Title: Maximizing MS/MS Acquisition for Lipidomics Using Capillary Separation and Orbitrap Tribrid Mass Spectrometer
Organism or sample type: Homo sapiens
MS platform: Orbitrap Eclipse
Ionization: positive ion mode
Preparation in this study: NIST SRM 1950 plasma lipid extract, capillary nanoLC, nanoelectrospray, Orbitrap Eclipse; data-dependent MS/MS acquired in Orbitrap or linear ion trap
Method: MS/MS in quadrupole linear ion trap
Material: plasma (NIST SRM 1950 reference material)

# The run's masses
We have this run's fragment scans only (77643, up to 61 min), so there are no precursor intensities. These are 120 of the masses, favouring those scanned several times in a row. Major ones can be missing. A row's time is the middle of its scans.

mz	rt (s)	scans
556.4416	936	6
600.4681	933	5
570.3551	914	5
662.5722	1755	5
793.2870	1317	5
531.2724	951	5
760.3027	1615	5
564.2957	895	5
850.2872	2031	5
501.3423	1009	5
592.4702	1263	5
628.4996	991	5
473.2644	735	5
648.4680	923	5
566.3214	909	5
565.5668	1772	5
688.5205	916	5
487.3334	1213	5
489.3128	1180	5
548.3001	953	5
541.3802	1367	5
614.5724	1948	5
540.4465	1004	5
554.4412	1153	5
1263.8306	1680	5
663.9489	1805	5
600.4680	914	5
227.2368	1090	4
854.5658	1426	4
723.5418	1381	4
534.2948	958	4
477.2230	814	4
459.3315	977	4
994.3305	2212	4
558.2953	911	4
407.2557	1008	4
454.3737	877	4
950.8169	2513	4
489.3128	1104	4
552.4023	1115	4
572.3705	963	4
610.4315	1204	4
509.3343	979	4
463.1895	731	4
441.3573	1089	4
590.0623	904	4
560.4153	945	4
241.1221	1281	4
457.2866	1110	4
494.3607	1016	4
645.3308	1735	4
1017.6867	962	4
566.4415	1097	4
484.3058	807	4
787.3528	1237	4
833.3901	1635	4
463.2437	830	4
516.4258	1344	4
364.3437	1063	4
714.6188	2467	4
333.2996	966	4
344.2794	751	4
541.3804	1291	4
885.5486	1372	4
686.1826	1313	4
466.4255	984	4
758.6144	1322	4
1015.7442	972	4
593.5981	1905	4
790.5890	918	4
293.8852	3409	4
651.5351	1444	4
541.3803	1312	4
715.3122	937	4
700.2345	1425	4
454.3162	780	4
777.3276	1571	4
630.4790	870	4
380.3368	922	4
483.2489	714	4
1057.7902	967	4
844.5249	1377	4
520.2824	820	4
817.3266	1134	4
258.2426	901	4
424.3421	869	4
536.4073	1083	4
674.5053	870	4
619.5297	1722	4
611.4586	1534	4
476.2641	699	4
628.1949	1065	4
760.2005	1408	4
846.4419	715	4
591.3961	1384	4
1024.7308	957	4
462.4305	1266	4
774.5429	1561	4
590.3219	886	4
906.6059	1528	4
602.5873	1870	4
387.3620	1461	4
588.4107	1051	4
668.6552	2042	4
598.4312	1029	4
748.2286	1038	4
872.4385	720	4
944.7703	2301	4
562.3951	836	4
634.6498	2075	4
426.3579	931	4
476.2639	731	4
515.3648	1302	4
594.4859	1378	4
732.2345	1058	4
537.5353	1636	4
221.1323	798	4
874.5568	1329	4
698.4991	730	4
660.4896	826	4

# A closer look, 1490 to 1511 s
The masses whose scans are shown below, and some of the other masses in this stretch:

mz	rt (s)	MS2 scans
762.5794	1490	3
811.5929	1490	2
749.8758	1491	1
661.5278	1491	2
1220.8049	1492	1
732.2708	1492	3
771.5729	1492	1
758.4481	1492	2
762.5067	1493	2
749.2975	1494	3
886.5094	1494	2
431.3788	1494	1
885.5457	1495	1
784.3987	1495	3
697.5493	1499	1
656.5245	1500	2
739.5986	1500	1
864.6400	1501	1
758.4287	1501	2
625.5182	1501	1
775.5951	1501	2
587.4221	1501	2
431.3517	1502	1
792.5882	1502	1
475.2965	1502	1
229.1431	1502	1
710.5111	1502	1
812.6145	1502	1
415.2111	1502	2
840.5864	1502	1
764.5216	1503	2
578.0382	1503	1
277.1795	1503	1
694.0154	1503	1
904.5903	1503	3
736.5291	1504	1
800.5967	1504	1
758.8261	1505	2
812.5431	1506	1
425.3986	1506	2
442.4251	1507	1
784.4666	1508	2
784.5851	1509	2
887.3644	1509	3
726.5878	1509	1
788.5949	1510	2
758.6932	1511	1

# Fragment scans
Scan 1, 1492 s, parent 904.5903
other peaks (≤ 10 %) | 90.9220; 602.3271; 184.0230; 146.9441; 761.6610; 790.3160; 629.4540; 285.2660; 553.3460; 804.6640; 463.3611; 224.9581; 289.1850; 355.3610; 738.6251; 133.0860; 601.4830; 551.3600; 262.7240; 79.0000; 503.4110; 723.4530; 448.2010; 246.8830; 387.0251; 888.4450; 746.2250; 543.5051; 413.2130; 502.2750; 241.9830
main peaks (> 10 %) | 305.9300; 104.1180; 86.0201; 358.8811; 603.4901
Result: Ion formula probably C47H87NO13P+. Some main peaks are unassigned, so the spectrum may be mixed.

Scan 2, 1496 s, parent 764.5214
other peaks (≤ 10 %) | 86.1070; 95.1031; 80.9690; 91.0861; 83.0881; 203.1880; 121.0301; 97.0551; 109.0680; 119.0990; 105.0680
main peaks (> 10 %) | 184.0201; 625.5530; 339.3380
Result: Composition C43H75NO8P+; not identified further. This scan alone may not settle the call.

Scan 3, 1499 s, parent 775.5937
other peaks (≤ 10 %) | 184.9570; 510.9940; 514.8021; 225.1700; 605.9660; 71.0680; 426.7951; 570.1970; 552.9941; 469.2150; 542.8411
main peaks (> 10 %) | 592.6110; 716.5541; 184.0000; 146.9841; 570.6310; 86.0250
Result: Ion formula probably C42H84N2O8P+. This scan alone may not settle the call.
Peak formulas, by exact mass:
  716.5541: C40H79NO7P+ (C2H5NO lost)
  184.0000: C3H7NO6P+
  146.9841: C4H4O4P+

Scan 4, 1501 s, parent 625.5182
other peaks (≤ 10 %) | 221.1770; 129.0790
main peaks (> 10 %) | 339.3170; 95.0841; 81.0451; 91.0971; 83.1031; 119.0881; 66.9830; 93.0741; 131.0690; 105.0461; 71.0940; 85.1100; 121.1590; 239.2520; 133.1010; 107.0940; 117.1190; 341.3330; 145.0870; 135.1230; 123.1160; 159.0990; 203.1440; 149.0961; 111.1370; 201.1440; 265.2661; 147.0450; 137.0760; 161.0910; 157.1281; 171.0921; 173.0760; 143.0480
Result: Ion formula probably C39H70NaO4+. Another ion of the same compound would help confirm this. Some main peaks are unassigned, so the spectrum may be mixed.

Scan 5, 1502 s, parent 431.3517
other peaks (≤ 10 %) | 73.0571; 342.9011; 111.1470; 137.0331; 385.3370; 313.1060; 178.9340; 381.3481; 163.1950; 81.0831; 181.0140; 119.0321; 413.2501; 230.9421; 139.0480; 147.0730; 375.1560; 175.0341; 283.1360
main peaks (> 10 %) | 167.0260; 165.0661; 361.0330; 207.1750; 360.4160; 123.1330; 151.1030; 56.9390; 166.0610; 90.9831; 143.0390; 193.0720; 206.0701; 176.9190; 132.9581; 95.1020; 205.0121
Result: Ion formula probably C28H47O3+. This scan alone may not settle the call. Some main peaks are unassigned, so the spectrum may be mixed.

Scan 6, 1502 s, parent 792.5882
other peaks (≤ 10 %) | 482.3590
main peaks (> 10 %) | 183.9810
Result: Ion formula probably C46H83NO7P+. Another ion of the same compound would help confirm this.

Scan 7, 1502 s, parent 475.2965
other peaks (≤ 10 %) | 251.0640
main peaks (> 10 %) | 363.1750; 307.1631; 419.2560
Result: Composition C28H44O4P+; not identified further. This scan alone may not settle the call.

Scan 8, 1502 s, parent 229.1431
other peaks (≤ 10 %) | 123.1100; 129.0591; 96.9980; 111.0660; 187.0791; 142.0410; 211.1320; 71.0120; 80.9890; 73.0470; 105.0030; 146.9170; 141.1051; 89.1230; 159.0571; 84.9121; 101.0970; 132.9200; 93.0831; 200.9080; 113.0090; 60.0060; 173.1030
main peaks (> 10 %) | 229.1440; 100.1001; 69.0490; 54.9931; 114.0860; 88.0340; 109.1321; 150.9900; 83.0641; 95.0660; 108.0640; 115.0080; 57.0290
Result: Mass differences fit C5H7NO3 to 100.1001.

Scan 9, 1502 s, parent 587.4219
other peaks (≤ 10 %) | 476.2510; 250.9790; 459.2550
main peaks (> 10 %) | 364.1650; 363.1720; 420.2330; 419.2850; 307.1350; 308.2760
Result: Composition C36H60O4P+; not identified further. This scan alone may not settle the call. Some main peaks are unassigned, so the spectrum may be mixed.

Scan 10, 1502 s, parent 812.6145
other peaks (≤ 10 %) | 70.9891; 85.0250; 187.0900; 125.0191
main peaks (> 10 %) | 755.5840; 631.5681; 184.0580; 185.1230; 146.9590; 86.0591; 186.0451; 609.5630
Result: Ion formula probably C46H87NO8P+. This scan alone may not settle the call.

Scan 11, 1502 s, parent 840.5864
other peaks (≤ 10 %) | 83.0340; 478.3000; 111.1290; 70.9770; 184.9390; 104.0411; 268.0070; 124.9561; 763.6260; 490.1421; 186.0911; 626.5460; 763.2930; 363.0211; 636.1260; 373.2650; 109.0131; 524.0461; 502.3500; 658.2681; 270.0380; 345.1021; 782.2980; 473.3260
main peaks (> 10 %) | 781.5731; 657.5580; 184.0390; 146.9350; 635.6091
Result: Probably PC O-40:7, C48H84NO7P, as [M+Na]+. This scan alone may not settle the call.
Peak formulas, by exact mass:
  184.0390: C11H6NO2+

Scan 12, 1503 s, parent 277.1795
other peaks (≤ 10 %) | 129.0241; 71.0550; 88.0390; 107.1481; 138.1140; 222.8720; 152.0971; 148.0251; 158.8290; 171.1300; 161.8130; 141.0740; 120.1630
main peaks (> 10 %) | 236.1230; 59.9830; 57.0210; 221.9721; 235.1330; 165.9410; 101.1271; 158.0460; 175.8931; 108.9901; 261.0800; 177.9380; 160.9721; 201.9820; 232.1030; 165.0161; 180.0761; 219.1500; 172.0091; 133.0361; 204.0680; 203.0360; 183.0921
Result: Mass differences fit C3H6 to 235.1330.

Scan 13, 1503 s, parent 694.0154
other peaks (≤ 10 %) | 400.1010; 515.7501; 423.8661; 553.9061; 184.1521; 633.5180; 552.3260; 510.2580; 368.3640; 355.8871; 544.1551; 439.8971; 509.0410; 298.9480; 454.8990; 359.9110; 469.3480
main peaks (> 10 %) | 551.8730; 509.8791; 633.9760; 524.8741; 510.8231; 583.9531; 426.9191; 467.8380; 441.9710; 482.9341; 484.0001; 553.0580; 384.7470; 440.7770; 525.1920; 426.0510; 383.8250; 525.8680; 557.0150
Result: Reads as inorganic or metal-containing ion.

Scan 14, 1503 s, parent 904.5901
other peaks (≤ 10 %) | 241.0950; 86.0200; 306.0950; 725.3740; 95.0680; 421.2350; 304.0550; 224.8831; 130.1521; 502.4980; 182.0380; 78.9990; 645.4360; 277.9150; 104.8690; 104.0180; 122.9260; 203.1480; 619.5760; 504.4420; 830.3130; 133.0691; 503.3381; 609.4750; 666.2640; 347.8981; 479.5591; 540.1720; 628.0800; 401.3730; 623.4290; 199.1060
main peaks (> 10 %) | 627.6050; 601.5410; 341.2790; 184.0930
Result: Ion formula probably C47H87NO13P+. This scan alone may not settle the call.
Peak formulas, by exact mass:
  627.6050: C43H79O2+
  619.5760: C37H80O4P+
  601.5410: C39H71NO3+•
  502.4980: C34H64NO+
  306.0950: C8H21NO9P+

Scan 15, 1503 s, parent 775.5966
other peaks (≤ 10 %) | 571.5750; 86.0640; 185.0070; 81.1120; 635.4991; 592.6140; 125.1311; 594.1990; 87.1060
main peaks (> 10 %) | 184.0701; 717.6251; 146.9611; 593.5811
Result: Ion formula probably C42H84N2O8P+.

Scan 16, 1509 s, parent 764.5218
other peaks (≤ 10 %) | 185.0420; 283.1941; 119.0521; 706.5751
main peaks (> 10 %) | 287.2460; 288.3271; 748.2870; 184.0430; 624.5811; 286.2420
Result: Ion formula probably C43H75NO8P+. This scan alone may not settle the call. Some main peaks are unassigned, so the spectrum may be mixed.

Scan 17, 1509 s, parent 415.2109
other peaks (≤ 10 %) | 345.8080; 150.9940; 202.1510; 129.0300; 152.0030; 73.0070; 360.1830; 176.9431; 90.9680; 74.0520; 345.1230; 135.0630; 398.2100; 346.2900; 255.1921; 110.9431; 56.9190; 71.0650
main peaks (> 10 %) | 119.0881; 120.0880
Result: Ion formula probably C24H31O6+. This scan alone may not settle the call. Some main peaks are unassigned, so the spectrum may be mixed.

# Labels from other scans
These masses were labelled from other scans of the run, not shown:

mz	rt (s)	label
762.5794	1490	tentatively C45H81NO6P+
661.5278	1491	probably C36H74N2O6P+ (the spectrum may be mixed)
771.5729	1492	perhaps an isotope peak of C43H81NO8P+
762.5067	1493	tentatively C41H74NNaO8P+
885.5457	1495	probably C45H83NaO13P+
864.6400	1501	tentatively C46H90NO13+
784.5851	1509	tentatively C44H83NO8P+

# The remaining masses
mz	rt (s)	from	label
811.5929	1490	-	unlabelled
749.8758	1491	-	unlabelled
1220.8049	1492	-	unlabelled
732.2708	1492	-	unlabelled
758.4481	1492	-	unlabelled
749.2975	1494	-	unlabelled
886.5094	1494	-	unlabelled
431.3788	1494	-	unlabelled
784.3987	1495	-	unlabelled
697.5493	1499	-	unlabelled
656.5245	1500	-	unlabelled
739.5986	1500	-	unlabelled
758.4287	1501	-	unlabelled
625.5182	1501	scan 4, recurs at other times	tentatively C39H70NaO4+ (the spectrum may be mixed) (perhaps background, or a peak's tail)
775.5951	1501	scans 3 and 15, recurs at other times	tentatively C42H84N2O8P+ (perhaps background, or a peak's tail)
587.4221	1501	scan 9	probably C36H60O4P+ (the spectrum may be mixed)
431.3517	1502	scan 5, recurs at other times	tentatively C28H47O3+ (the spectrum may be mixed) (perhaps background, or a peak's tail)
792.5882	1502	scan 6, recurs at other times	tentatively C46H83NO7P+ (perhaps background, or a peak's tail)
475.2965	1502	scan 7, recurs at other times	probably C28H44O4P+ (perhaps background, or a peak's tail)
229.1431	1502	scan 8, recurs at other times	unlabelled (perhaps background, or a peak's tail)
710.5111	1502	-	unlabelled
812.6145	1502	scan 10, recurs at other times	tentatively C46H87NO8P+ (perhaps background, or a peak's tail)
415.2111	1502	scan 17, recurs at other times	tentatively C24H31O6+ (the spectrum may be mixed) (perhaps background, or a peak's tail)
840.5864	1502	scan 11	likely PC O-40:7, C48H84NO7P [M+Na]+
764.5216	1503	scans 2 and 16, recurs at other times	probably C43H75NO8P+ (perhaps background, or a peak's tail)
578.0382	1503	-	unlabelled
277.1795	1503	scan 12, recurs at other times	unlabelled (perhaps background, or a peak's tail)
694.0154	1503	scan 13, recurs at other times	probably an inorganic or metal-containing ion (perhaps background, or a peak's tail)
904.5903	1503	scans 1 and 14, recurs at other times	tentatively C47H87NO13P+ (the spectrum may be mixed) (perhaps background, or a peak's tail)
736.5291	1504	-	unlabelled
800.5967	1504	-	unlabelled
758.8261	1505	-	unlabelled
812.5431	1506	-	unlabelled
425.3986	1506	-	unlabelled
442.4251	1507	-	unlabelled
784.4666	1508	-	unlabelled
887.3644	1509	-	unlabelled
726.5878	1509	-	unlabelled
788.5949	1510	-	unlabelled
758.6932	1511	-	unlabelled